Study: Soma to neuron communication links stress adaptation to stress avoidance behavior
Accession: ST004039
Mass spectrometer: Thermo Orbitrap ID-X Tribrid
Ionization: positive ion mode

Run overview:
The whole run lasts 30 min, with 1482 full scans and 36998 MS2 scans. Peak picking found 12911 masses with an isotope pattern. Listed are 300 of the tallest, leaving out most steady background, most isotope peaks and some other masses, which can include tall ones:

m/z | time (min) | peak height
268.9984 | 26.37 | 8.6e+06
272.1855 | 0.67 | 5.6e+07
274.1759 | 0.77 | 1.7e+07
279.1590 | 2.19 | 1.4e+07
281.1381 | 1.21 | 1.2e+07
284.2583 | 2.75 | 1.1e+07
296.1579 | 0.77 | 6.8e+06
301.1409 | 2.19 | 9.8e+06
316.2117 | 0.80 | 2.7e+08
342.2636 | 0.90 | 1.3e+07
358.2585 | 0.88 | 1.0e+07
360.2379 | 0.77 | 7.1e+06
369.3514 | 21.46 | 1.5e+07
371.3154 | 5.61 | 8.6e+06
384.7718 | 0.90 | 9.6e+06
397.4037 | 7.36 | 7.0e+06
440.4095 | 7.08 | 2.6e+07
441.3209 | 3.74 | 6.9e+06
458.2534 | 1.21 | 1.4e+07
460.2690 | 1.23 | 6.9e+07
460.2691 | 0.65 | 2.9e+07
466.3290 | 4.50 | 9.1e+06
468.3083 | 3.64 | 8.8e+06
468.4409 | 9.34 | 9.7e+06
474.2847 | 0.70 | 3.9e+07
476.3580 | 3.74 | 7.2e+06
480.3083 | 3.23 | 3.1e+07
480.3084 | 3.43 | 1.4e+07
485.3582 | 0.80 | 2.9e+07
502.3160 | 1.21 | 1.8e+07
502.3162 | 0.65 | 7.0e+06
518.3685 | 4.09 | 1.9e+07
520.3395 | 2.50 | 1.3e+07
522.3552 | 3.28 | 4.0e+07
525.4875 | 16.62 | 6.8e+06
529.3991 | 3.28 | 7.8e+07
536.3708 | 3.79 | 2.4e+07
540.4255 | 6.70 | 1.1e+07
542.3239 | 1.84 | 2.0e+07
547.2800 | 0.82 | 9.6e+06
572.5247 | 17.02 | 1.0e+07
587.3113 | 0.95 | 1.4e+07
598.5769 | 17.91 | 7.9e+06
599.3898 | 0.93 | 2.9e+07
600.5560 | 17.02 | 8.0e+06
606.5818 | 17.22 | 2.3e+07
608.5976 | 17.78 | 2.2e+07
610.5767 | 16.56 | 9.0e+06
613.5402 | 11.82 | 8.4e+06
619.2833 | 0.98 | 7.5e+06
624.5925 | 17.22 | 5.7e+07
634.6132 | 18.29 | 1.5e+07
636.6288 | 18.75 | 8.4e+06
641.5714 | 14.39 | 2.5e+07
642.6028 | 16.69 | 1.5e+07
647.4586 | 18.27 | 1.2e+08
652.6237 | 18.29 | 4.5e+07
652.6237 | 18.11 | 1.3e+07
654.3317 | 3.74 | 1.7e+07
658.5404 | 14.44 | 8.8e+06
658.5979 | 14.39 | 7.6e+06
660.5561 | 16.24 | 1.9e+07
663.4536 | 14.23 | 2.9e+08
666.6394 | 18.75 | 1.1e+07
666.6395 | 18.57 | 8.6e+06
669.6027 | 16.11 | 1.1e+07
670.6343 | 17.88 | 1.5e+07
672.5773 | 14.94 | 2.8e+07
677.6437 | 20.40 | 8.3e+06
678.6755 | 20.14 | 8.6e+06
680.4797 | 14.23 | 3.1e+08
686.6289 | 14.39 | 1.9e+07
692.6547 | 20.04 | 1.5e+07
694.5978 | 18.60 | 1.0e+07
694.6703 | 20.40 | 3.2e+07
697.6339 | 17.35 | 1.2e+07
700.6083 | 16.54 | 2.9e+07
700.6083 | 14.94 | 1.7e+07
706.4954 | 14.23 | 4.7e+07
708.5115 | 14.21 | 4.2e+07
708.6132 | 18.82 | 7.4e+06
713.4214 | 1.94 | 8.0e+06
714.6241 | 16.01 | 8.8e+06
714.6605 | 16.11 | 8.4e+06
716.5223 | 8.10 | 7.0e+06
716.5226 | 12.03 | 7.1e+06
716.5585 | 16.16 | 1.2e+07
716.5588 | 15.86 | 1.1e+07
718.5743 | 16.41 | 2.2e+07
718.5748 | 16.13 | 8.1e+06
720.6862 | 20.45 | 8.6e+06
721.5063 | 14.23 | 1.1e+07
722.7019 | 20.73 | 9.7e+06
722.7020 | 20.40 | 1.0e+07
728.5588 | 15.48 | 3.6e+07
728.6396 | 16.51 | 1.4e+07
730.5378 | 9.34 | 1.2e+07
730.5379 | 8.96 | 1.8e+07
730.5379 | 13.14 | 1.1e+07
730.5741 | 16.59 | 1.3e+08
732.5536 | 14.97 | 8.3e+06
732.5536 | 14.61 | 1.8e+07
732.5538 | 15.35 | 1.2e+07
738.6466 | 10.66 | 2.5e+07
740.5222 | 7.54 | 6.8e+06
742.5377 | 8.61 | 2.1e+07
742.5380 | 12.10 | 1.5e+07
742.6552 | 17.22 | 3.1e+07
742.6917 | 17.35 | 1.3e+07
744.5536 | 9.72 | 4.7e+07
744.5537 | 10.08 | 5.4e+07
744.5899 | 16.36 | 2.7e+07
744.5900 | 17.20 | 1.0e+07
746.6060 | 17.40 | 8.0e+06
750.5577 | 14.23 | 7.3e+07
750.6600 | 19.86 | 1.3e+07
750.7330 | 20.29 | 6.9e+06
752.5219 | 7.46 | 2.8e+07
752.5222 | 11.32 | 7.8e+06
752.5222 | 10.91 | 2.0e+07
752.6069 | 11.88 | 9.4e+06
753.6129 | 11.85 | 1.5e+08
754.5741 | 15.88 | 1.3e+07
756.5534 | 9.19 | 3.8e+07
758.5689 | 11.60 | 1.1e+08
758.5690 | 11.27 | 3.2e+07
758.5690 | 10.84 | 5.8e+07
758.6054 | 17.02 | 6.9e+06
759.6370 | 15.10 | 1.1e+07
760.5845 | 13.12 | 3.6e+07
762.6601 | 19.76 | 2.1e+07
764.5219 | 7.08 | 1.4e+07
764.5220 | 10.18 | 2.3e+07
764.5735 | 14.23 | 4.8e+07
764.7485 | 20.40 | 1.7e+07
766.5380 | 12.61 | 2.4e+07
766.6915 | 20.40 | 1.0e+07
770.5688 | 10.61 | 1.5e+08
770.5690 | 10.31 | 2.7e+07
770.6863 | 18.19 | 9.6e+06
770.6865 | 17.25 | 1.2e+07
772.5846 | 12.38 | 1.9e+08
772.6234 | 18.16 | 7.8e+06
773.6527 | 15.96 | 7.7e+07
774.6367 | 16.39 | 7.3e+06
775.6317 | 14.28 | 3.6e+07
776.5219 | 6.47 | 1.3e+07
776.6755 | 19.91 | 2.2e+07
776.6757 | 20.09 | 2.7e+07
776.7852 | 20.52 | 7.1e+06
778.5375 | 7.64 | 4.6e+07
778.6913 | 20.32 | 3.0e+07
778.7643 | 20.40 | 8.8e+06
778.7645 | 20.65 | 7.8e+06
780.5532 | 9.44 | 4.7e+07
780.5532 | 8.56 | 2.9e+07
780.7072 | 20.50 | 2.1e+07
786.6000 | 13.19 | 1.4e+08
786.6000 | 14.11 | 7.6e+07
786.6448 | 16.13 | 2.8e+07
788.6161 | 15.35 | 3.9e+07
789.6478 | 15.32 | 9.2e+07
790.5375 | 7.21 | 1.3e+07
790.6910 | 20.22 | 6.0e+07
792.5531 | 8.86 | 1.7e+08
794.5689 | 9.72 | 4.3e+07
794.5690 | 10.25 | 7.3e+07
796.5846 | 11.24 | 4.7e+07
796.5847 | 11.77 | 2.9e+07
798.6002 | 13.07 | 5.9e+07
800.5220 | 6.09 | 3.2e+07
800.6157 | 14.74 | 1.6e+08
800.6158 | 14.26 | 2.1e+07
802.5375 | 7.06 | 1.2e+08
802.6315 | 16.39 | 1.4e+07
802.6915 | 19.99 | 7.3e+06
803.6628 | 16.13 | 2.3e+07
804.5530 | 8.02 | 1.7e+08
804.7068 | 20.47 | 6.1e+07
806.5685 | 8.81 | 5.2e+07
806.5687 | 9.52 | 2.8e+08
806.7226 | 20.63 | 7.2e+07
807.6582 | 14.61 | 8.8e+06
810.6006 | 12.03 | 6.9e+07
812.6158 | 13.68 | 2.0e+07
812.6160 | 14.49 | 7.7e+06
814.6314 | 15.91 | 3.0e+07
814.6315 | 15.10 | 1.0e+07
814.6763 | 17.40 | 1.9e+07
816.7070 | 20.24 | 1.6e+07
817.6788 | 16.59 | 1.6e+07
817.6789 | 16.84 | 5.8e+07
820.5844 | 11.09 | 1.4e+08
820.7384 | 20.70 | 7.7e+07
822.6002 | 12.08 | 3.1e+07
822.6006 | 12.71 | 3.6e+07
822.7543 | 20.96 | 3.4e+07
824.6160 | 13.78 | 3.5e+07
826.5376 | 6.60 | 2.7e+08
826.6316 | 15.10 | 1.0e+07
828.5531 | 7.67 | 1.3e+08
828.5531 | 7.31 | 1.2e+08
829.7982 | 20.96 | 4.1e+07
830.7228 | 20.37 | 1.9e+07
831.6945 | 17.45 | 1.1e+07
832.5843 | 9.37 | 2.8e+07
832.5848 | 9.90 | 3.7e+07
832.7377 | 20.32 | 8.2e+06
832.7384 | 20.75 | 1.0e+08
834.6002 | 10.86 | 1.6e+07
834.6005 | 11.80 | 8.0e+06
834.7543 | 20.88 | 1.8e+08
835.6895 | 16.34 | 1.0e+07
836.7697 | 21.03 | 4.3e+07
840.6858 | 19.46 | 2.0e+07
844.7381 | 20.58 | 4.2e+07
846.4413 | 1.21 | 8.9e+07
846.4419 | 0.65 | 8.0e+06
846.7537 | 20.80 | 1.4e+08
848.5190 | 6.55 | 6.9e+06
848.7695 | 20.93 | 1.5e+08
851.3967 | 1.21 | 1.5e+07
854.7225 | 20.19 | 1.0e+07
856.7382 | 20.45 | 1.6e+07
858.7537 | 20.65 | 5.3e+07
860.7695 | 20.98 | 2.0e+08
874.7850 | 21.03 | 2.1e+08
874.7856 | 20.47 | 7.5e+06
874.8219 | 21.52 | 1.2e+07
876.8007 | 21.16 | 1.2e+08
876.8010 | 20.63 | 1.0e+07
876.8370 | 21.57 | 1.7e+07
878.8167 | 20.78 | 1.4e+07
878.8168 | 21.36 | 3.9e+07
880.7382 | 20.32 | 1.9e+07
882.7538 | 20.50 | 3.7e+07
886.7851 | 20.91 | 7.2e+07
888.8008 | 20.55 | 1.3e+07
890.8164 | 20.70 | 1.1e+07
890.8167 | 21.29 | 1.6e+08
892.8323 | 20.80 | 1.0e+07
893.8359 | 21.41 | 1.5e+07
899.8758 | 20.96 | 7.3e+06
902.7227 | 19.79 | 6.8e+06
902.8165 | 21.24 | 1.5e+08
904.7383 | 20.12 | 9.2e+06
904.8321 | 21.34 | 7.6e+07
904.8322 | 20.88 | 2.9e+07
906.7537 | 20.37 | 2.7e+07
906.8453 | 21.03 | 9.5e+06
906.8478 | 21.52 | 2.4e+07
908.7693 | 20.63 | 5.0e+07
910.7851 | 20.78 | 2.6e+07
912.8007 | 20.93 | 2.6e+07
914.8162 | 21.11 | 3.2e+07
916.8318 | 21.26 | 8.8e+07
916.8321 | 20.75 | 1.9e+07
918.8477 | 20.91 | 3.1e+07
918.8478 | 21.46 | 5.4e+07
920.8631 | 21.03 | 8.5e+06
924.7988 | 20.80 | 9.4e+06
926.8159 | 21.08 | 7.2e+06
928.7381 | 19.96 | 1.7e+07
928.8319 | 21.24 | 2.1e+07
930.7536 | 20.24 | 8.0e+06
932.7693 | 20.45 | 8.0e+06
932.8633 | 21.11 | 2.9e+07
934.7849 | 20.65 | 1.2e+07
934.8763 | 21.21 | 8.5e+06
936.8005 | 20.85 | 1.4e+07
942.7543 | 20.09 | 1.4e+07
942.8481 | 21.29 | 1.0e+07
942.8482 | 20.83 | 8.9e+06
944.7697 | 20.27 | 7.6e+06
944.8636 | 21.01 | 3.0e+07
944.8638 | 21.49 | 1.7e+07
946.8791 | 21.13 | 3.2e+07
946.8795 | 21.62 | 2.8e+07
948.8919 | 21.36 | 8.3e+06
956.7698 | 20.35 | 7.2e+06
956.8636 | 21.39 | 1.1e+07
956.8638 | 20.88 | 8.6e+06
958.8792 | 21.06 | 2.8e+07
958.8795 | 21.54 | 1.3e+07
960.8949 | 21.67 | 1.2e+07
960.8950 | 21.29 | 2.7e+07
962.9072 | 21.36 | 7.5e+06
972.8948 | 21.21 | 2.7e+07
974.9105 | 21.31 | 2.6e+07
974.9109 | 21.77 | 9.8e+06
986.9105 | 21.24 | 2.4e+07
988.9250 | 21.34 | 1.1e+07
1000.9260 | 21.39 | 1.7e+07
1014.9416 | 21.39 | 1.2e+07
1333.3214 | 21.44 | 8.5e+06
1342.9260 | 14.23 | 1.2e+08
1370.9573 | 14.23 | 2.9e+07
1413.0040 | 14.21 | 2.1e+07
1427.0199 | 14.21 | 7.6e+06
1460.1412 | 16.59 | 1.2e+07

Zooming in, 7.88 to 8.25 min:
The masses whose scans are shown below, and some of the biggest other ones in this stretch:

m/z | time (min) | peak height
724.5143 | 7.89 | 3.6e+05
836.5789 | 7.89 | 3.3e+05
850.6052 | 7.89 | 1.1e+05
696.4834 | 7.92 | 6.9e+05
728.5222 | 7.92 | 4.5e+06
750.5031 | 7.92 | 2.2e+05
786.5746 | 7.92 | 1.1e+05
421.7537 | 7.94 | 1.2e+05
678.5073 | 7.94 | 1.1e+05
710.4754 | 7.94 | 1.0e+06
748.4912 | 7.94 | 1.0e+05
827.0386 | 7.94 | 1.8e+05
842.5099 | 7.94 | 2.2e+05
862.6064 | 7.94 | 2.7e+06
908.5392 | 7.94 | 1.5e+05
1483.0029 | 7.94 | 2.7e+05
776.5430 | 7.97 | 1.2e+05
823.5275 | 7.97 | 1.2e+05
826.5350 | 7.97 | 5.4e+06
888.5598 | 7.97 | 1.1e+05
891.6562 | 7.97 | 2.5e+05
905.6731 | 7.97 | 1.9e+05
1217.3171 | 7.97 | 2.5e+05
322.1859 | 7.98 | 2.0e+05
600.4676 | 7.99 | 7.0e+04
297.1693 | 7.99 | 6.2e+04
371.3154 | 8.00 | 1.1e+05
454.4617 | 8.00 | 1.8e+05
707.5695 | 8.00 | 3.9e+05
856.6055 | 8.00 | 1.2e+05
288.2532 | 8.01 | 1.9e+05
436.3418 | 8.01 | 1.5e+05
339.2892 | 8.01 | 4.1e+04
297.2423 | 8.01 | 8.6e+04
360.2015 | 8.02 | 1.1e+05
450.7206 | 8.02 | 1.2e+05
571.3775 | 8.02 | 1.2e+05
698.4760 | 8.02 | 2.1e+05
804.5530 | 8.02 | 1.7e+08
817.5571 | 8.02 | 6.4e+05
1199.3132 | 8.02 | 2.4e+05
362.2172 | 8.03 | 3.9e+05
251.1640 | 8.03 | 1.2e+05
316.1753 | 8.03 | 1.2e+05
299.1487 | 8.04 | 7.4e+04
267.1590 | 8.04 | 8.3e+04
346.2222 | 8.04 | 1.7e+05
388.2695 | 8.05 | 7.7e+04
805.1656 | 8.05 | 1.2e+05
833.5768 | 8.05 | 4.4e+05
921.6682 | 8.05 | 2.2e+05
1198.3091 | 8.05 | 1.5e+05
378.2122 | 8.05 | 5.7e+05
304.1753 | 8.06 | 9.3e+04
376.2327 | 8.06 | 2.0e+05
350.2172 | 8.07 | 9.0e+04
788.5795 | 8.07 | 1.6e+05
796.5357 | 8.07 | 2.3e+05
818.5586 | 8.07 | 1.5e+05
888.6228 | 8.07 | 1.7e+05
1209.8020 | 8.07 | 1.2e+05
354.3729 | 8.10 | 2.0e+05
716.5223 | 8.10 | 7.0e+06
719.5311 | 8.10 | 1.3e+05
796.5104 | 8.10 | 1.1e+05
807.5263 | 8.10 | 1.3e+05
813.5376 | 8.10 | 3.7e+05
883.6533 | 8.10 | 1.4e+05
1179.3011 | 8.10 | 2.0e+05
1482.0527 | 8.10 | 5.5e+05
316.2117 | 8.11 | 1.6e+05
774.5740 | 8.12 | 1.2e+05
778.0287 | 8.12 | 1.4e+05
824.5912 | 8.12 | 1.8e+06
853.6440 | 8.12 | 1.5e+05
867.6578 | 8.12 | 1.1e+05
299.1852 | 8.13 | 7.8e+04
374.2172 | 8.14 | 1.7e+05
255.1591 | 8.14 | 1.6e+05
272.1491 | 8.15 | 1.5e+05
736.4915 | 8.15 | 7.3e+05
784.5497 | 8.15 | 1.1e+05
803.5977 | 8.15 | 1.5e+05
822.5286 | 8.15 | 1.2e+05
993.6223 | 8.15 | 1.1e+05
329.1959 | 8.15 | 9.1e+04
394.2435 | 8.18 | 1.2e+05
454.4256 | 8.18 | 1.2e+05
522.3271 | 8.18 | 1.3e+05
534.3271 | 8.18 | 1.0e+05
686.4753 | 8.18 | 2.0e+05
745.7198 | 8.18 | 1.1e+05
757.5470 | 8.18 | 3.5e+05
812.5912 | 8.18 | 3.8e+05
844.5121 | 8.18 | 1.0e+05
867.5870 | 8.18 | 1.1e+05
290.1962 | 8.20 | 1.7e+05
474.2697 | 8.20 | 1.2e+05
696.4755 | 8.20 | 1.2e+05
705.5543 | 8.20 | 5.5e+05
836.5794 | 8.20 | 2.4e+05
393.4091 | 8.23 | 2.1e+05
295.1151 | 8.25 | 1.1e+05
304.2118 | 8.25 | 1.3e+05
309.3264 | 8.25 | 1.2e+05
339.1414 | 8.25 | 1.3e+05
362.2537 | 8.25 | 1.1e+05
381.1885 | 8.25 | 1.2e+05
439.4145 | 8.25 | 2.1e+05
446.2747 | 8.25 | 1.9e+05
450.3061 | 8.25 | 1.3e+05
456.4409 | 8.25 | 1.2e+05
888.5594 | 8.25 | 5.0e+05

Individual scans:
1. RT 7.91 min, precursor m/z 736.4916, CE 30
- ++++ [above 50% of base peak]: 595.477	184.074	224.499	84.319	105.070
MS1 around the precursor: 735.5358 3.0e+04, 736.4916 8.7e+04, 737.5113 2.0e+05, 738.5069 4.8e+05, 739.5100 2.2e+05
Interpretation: Ion formula probably C41H71NO8P+.

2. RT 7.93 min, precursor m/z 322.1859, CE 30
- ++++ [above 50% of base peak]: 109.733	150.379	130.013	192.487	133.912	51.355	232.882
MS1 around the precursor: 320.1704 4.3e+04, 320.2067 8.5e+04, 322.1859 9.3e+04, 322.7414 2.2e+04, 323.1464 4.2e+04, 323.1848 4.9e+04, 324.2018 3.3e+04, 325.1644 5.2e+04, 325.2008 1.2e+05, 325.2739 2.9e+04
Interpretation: Ion formula probably C14H28NO7+. This scan alone may not settle the call. Some main peaks are unassigned, so the spectrum may be mixed.

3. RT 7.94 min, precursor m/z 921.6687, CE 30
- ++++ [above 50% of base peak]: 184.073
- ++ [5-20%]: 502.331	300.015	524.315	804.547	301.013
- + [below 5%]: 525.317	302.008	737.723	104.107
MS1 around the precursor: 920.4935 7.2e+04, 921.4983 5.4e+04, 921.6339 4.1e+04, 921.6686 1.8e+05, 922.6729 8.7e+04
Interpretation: Likely the lipid PC 44:7;O (C52H90NO9P, [M+NH4]+).
Peak assignments:
184.073 = C5H15NO4P+
502.331 = C33H44NO3+

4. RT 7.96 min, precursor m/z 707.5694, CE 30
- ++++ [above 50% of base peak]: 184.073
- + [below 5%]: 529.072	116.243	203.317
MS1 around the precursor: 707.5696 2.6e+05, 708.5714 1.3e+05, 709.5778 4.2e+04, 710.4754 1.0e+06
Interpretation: Ion formula probably C38H80N2O7P+. This scan alone may not settle the call.
Peak assignments:
184.073 = C5H15NO4P+

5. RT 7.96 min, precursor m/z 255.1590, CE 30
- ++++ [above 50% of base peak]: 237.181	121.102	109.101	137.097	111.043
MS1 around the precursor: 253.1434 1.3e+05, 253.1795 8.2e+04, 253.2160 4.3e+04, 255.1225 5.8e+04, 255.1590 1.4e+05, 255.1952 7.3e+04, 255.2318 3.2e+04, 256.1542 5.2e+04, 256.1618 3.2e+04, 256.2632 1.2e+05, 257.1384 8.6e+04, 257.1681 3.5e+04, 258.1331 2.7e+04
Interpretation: Ion formula probably C14H23O4+. This scan alone may not settle the call. The spectrum may be mixed.
Peak assignments:
109.101 = C8H13+ (loss of C6H10O4)
111.043 = C6H7O2+ (loss of C8H16O2)
121.102 = C9H13+ (loss of C5H10O4)

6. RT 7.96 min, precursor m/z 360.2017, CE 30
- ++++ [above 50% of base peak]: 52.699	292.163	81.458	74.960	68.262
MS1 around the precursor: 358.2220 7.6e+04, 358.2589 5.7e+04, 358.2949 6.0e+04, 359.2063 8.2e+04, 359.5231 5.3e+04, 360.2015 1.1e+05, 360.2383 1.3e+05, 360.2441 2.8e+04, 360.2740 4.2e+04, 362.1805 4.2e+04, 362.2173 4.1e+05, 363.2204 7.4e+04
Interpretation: Ion formula probably C17H30NO7+. Another ion of the same compound would help confirm this. Some main peaks are unassigned, so the spectrum may be mixed. The spectrum may be mixed.

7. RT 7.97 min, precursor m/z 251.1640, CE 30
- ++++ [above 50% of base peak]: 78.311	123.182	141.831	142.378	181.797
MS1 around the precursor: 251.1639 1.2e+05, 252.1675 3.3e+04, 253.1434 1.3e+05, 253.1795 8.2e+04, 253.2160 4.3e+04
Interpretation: Ion formula probably C15H23O3+. This scan alone may not settle the call. Some main peaks are unassigned, so the spectrum may be mixed.

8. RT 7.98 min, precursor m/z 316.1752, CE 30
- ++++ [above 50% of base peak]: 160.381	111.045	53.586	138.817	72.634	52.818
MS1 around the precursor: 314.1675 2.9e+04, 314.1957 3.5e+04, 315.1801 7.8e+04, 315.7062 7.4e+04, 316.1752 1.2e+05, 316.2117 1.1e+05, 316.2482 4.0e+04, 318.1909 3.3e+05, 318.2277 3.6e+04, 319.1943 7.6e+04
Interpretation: Ion formula probably C15H26NO6+. This scan alone may not settle the call. Some main peaks are unassigned, so the spectrum may be mixed. The spectrum may be mixed.

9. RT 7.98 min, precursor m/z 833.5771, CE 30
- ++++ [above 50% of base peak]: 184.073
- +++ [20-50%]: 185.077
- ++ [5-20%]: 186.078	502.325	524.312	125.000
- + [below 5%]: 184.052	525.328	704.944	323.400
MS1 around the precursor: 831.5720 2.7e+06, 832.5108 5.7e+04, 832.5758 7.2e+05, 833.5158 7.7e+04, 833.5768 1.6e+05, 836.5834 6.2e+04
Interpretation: Ion formula probably C47H82N2O8P+. Another ion of the same compound would help confirm this.
Peak assignments:
125.000 = C2H6O4P+
184.073 = C5H15NO4P+
524.312 = C28H47NO6P+

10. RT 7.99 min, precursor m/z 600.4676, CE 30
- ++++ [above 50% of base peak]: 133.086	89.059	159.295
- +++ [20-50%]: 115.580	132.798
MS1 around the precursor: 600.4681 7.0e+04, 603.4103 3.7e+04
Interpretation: [M+NH4]+ of C30H62O10: Polidocanol, CCCCCCCCCCCCOCCOCCOCCOCCOCCOCCOCCOCCOCCO, or an isomer much like it. Likely class: Organooxygen compounds.
Possible structures for C30H62O10 [M+NH4]+ (probability):
38% Polidocanol, CCCCCCCCCCCCOCCOCCOCCOCCOCCOCCOCCOCCOCCO
3% CCCCCCCCCCCCC(O)COCCOCCOCCOCCOCCOCCOCCOCCO
59% none of these
Peak assignments:
89.059 = C4H9O2+
133.086 = C6H13O3+

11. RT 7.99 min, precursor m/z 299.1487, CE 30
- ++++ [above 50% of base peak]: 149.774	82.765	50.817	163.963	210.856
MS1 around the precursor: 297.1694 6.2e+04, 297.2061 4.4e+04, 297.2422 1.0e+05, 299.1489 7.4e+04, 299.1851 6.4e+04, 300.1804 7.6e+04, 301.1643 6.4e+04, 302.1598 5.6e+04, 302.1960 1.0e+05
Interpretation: Ion formula probably C15H23O6+. Another ion of the same compound would help confirm this. Some main peaks are unassigned, so the spectrum may be mixed.

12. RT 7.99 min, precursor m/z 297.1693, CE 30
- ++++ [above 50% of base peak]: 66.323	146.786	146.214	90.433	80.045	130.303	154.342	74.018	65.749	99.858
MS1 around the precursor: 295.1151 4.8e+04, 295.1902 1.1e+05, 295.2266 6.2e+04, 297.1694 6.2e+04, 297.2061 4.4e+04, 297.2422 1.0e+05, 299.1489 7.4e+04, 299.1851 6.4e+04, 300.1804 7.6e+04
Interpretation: Ion formula probably C16H25O5+. Another ion of the same compound would help confirm this. Some main peaks are unassigned, so the spectrum may be mixed. The spectrum may be mixed.

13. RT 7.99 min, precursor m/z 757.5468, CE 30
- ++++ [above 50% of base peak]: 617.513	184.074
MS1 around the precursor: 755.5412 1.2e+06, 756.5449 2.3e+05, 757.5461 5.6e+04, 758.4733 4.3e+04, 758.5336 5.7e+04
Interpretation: Ion formula C41H78N2O8P+; adduct and structure open. Another ion of the same compound would help confirm this.
Peak assignments:
184.074 = C5H15NO4P+
617.513 = C39H69O5+ (loss of C2H9N2O3P)

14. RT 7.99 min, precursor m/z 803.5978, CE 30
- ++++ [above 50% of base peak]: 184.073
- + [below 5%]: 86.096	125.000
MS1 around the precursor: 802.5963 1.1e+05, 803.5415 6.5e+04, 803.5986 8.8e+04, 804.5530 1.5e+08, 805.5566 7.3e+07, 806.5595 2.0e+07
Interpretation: A weak lead: PC 36:2;O, C44H84NO9P, [M+H]+. What was isolated is the M+1 isotope of that ion. The spectrum may be mixed.

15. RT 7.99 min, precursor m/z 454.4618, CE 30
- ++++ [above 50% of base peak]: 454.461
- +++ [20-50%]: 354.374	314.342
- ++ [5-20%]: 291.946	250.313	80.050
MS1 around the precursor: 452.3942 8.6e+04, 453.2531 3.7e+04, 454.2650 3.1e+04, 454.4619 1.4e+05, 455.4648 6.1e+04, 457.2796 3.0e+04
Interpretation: Ion formula probably C29H60NO2+.

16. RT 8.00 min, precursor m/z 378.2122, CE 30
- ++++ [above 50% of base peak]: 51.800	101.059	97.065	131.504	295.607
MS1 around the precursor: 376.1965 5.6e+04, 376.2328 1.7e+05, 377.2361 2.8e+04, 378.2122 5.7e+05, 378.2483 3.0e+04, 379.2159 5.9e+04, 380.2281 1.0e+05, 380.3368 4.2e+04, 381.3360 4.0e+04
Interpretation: Ion formula probably C17H32NO8+. This scan alone may not settle the call. Some main peaks are unassigned, so the spectrum may be mixed.

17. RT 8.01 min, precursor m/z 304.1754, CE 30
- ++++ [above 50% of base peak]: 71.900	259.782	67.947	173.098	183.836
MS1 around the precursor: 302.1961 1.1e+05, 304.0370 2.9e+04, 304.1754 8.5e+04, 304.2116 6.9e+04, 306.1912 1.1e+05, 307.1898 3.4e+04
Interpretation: Ion formula probably C14H26NO6+. Another ion of the same compound would help confirm this. Some main peaks are unassigned, so the spectrum may be mixed. The spectrum may be mixed.

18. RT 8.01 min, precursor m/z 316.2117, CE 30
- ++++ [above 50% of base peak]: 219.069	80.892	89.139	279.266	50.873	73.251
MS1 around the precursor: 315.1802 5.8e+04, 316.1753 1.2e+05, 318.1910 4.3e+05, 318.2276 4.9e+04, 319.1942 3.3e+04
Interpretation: Ion formula probably C16H30NO5+. This scan alone may not settle the call. Some main peaks are unassigned, so the spectrum may be mixed.

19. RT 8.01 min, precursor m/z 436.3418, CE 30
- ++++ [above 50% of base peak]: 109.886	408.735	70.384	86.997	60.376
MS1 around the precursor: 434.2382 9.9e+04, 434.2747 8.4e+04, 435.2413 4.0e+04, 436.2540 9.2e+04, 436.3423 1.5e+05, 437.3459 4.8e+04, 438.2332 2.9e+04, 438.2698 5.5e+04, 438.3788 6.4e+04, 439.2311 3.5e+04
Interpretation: Ion formula C26H46NO4+; adduct and structure open. This scan alone may not settle the call. Some main peaks are unassigned, so the spectrum may be mixed.

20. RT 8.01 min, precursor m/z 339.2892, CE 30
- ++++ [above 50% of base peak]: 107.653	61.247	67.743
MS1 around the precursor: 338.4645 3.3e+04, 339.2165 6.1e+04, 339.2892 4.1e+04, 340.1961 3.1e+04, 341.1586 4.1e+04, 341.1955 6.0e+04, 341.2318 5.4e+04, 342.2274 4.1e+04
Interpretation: Ion formula probably C21H39O3+. May be an in-source fragment. Some main peaks are unassigned, so the spectrum may be mixed. The spectrum may be mixed.

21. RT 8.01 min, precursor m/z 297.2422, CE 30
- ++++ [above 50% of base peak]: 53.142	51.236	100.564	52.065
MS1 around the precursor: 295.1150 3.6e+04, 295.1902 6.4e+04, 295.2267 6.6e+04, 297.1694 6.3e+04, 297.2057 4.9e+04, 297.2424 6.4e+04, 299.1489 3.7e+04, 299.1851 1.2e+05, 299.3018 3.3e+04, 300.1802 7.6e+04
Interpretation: Ion formula probably C18H33O3+. This scan alone may not settle the call. Some main peaks are unassigned, so the spectrum may be mixed. The spectrum may be mixed.

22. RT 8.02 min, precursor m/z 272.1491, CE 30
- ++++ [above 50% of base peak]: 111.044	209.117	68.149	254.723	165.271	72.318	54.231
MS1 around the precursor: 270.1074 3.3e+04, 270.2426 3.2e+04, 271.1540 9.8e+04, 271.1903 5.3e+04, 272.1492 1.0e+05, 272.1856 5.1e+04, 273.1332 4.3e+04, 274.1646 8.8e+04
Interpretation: Ion formula C13H22NO5+; adduct and structure open. This scan alone may not settle the call. Some main peaks are unassigned, so the spectrum may be mixed.

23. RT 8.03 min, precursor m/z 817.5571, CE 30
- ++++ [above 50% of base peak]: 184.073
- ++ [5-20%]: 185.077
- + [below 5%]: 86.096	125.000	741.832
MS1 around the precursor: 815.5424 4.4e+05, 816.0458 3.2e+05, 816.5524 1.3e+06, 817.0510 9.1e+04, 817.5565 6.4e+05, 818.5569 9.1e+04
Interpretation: Ion formula probably C47H79NO8P+.

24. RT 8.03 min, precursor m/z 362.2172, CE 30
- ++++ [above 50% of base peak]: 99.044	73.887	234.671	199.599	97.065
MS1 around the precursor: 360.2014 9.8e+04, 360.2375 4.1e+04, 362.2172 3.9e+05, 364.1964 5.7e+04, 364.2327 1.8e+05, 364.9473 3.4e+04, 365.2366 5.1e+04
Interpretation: Ion formula probably C17H32NO7+. Some main peaks are unassigned, so the spectrum may be mixed.

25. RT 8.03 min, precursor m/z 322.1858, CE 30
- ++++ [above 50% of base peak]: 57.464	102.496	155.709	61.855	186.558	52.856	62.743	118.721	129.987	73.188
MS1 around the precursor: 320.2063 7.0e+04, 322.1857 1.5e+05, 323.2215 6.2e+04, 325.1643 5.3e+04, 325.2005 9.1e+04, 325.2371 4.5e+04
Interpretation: Ion formula probably C14H28NO7+. This scan alone may not settle the call. Some main peaks are unassigned, so the spectrum may be mixed.

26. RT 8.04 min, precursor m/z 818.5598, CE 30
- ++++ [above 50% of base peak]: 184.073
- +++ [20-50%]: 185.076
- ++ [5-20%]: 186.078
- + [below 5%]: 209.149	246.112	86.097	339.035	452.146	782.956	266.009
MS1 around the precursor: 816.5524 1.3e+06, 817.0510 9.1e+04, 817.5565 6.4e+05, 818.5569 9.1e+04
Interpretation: Ion formula probably C47H79NO8P+.

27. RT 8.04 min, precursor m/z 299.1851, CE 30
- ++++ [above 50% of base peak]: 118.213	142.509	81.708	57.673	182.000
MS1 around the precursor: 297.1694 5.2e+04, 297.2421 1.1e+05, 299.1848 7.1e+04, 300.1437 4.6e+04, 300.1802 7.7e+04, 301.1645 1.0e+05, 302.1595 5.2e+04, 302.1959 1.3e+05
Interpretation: Ion formula probably C16H27O5+. Another ion of the same compound would help confirm this. Some main peaks are unassigned, so the spectrum may be mixed.

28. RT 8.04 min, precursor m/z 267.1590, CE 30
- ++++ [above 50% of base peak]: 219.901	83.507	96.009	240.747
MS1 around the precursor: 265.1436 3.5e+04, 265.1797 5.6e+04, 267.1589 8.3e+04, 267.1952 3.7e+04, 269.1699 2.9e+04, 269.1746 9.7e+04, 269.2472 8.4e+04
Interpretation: Ion formula C15H23O4+; adduct and structure open. This scan alone may not settle the call. Some main peaks are unassigned, so the spectrum may be mixed.

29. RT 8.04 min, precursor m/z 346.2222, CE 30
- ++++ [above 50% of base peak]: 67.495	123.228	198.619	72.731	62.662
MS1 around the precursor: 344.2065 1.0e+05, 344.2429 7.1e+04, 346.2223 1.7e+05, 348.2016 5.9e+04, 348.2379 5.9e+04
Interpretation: Ion formula probably C17H32NO6+. This scan alone may not settle the call. Some main peaks are unassigned, so the spectrum may be mixed.

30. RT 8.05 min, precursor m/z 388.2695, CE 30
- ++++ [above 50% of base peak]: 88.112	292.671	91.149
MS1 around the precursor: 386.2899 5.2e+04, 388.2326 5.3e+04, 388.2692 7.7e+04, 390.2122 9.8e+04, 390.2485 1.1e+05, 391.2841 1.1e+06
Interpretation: Ion formula probably C20H38NO6+. This scan alone may not settle the call. Some main peaks are unassigned, so the spectrum may be mixed.

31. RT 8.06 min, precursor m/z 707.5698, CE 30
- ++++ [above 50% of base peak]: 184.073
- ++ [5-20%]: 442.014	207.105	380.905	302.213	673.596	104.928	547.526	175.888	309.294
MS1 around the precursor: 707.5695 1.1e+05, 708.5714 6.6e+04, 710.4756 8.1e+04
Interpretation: A weak lead: SM 33:0;O3, C38H79N2O7P, [M+H]+.
Peak assignments:
184.073 = C5H15NO4P+

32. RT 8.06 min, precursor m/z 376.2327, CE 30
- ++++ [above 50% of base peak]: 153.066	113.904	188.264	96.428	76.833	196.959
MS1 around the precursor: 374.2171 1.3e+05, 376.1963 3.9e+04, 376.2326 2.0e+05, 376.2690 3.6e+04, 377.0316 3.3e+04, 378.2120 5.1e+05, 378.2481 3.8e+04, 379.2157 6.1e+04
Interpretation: Ion formula probably C18H34NO7+. This scan alone may not settle the call. Some main peaks are unassigned, so the spectrum may be mixed.

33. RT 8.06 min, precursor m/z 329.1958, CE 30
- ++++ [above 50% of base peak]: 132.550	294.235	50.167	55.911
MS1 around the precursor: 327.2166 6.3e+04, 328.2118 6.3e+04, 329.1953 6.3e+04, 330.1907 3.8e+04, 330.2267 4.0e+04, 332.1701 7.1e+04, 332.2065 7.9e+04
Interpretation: Ion formula probably C17H29O6+. Another ion of the same compound would help confirm this. Some main peaks are unassigned, so the spectrum may be mixed.

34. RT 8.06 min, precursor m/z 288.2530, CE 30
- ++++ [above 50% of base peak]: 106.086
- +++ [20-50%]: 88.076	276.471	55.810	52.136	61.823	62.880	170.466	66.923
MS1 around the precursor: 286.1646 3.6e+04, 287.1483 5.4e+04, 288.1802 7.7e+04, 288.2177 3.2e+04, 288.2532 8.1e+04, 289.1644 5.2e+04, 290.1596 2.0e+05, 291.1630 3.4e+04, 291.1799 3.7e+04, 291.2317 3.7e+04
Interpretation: Tentatively Lauryl diethanolamide, CCCCCCCCCCCC(=O)N(CCO)CCO or a related isomer (C16H33NO3, [M+H]+). Some main peaks are unassigned, so the spectrum may be mixed. The spectrum may be mixed.

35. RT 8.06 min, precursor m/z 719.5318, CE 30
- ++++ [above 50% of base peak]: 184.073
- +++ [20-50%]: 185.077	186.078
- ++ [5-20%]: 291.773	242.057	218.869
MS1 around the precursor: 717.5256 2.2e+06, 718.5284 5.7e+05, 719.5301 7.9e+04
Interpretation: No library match. Formula candidates: C38H76N2O8P+, score 0.12.

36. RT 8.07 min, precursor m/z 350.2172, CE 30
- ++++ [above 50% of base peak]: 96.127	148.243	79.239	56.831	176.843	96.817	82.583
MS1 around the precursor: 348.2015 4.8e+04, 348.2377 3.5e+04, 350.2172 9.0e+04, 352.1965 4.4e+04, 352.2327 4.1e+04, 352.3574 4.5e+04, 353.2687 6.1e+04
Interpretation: Ion formula probably C16H32NO7+. Another ion of the same compound would help confirm this. Some main peaks are unassigned, so the spectrum may be mixed.

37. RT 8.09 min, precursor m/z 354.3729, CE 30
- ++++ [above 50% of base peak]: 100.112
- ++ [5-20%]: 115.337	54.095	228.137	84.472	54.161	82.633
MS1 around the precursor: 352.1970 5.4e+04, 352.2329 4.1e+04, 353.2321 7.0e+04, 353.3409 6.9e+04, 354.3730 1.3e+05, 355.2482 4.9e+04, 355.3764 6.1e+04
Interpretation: Ion formula probably C23H48NO+. This scan alone may not settle the call.
Peak assignments:
100.112 = C6H14N+

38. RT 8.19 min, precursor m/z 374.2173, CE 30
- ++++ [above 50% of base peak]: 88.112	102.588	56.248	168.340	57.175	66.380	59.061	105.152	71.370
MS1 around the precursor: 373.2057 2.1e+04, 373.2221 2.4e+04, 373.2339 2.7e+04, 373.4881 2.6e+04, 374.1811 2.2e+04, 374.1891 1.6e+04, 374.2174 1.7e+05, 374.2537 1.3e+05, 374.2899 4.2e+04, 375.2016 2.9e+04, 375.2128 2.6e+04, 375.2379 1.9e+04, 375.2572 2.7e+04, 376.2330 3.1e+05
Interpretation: Ion formula probably C18H32NO7+. This scan alone may not settle the call. Some main peaks are unassigned, so the spectrum may be mixed. The spectrum may be mixed.

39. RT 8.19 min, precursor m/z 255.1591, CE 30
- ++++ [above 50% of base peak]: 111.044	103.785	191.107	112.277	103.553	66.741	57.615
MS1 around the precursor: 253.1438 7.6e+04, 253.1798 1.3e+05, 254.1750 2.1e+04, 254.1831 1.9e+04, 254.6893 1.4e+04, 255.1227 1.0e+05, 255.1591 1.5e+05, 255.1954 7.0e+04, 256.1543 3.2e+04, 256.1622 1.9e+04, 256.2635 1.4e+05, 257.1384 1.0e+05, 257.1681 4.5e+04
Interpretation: Ion formula probably C14H23O4+. This scan alone may not settle the call. Some main peaks are unassigned, so the spectrum may be mixed. The spectrum may be mixed.

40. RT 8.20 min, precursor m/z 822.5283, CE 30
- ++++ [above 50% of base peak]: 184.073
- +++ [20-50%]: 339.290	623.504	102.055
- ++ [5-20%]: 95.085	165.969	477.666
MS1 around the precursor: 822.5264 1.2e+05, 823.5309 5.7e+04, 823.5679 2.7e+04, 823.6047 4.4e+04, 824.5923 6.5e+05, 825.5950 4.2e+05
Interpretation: Likely the lipid PS 39:6 (C45H76NO10P, [M+H]+).
Peak assignments:
95.085 = C7H11+
102.055 = C4H8NO2+
184.073 = C5H15NO4P+
339.290 = C24H37N+•
623.504 = C41H67O4+ (loss of C4H10NO6P)

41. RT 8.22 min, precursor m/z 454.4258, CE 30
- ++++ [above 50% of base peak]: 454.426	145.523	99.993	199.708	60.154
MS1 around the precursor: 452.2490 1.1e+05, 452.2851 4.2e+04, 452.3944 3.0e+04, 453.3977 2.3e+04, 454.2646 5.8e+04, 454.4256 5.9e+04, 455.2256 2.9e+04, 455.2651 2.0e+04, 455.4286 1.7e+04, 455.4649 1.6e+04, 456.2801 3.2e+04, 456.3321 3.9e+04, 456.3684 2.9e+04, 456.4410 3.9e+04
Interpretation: Ion formula probably C28H56NO3+. Another ion of the same compound would help confirm this. Some main peaks are unassigned, so the spectrum may be mixed. The spectrum may be mixed.

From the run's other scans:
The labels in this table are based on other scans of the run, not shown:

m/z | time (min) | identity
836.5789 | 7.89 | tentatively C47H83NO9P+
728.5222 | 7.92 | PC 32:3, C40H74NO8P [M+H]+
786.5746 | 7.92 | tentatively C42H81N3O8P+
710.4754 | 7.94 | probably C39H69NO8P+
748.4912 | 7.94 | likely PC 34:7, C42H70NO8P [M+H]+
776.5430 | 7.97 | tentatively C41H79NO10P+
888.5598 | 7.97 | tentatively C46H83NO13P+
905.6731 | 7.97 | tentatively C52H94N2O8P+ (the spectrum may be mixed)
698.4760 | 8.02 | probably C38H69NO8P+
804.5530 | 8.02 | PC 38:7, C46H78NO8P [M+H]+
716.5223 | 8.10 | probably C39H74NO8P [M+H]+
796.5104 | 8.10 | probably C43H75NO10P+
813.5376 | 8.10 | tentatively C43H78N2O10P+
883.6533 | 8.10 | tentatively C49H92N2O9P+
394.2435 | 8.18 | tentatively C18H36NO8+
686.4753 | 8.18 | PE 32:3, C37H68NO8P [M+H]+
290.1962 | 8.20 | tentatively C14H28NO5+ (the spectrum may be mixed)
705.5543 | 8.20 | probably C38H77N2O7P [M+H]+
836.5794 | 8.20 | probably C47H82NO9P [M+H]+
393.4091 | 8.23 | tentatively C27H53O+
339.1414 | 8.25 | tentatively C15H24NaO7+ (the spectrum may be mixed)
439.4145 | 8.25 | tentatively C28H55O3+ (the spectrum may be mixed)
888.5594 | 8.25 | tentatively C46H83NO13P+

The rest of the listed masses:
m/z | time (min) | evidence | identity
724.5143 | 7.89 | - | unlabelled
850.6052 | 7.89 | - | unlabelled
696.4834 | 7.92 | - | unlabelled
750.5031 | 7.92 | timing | probably [M+Na]+ of the molecule that gives 728.5222 (PC 32:3)
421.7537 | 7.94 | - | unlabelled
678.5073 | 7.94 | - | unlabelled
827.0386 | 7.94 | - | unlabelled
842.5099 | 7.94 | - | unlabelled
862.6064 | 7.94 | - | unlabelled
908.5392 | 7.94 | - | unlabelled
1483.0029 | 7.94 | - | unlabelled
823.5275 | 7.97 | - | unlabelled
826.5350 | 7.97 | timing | probably [M+Na]+ of the molecule that gives 804.5530 (PC 38:7)
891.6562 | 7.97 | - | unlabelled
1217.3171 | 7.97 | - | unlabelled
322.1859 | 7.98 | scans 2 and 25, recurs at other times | tentatively C14H28NO7+ (the spectrum may be mixed) (perhaps background, or a peak's tail)
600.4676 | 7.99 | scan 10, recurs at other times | Polidocanol or an isomer, C30H62O10 [M+NH4]+, usually a lab contaminant (perhaps background, or a peak's tail)
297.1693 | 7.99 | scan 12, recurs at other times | tentatively C16H25O5+ (the spectrum may be mixed) (perhaps background, or a peak's tail)
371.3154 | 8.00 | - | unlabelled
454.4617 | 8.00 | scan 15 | tentatively C29H60NO2+
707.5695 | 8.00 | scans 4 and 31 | tentatively SM 33:0;O3, C38H79N2O7P [M+H]+
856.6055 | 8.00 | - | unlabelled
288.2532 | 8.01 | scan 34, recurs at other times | tentatively Lauryl diethanolamide or an isomer, C16H33NO3 [M+H]+ (the spectrum may be mixed), usually a lab contaminant (perhaps background, or a peak's tail)
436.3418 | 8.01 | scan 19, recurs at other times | probably C26H46NO4+ (the spectrum may be mixed) (perhaps background, or a peak's tail)
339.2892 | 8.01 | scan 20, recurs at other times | tentatively C21H39O3+ (the spectrum may be mixed) (perhaps background, or a peak's tail)
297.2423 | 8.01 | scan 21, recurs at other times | tentatively C18H33O3+ (the spectrum may be mixed) (perhaps background, or a peak's tail)
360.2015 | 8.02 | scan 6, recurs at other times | tentatively C17H30NO7+ (the spectrum may be mixed) (perhaps background, or a peak's tail)
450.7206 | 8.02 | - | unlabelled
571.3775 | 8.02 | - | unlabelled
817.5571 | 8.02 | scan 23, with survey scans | probably an isotope peak of 816.5524
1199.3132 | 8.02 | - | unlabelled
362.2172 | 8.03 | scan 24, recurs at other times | tentatively C17H32NO7+ (the spectrum may be mixed) (perhaps background, or a peak's tail)
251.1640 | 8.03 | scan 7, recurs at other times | tentatively C15H23O3+ (the spectrum may be mixed) (perhaps background, or a peak's tail)
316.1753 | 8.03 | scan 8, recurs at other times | tentatively C15H26NO6+ (the spectrum may be mixed) (perhaps background, or a peak's tail)
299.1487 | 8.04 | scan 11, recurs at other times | tentatively C15H23O6+ (the spectrum may be mixed) (perhaps background, or a peak's tail)
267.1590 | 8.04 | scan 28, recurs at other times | probably C15H23O4+ (the spectrum may be mixed) (perhaps background, or a peak's tail)
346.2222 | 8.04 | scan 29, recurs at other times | tentatively C17H32NO6+ (the spectrum may be mixed) (perhaps background, or a peak's tail)
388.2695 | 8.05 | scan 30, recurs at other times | tentatively C20H38NO6+ (the spectrum may be mixed) (perhaps background, or a peak's tail)
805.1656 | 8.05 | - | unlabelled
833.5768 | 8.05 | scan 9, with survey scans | probably an isotope peak of 830.5686, and not the ion that its scan alone suggests
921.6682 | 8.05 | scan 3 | likely PC 44:7;O, C52H90NO9P [M+NH4]+
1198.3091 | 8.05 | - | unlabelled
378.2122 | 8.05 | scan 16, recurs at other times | tentatively C17H32NO8+ (the spectrum may be mixed) (perhaps background, or a peak's tail)
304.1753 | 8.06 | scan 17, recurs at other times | tentatively C14H26NO6+ (the spectrum may be mixed) (perhaps background, or a peak's tail)
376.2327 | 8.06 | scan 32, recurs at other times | tentatively C18H34NO7+ (the spectrum may be mixed) (perhaps background, or a peak's tail)
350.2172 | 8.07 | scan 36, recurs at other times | tentatively C16H32NO7+ (the spectrum may be mixed) (perhaps background, or a peak's tail)
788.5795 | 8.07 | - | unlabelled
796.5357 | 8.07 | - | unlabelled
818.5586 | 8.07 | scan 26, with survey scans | probably an isotope peak of 816.5524
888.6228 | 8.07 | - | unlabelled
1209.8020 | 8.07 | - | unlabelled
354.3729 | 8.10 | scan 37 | tentatively C23H48NO+
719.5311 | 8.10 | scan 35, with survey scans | probably an isotope peak of 716.5223
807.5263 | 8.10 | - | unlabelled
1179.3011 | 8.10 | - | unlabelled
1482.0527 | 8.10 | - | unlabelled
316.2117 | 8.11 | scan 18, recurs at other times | tentatively C16H30NO5+ (the spectrum may be mixed) (perhaps background, or a peak's tail)
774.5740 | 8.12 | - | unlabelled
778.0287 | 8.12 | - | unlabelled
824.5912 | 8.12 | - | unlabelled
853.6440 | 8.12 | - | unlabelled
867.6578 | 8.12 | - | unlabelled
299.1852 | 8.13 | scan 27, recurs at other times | tentatively C16H27O5+ (the spectrum may be mixed) (perhaps background, or a peak's tail)
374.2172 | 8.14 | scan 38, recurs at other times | tentatively C18H32NO7+ (the spectrum may be mixed) (perhaps background, or a peak's tail)
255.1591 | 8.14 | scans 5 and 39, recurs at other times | tentatively C14H23O4+ (the spectrum may be mixed) (perhaps background, or a peak's tail)
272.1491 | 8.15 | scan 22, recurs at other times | probably C13H22NO5+ (the spectrum may be mixed) (perhaps background, or a peak's tail)
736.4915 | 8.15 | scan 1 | tentatively C41H71NO8P+
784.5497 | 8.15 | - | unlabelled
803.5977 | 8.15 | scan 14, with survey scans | probably an isotope peak of 802.5966
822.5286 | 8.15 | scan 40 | likely PS 39:6, C45H76NO10P [M+H]+
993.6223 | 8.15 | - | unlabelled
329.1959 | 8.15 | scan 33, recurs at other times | tentatively C17H29O6+ (the spectrum may be mixed) (perhaps background, or a peak's tail)
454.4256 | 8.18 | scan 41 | tentatively C28H56NO3+ (the spectrum may be mixed)
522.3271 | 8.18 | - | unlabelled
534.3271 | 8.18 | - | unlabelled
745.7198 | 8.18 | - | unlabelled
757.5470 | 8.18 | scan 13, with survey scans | probably an isotope peak of 754.5377, and not the ion that its scan alone suggests
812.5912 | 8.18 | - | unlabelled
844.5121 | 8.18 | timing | probably [M+Na]+ of the molecule that gives 822.5286 (likely PS 39:6)
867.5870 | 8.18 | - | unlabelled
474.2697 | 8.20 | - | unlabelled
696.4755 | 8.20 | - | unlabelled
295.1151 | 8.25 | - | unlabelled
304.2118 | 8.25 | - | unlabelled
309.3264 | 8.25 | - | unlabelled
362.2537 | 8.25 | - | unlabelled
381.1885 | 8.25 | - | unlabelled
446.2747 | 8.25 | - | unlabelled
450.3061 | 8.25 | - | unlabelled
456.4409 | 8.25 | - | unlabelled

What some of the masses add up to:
- At 7.92 min, 2 masses probably come from one molecule, PC 32:3 (C40H74NO8P): 728.5222 [M+H]+ and 750.5031 [M+Na]+.
- At 8.02 min, 2 masses probably come from one molecule, PC 38:7 (C46H78NO8P): 804.5530 [M+H]+ and 826.5350 [M+Na]+.
- At 8.15 min, 2 masses probably come from one molecule, likely PS 39:6 (C45H76NO10P): 822.5286 [M+H]+ and 844.5121 [M+Na]+.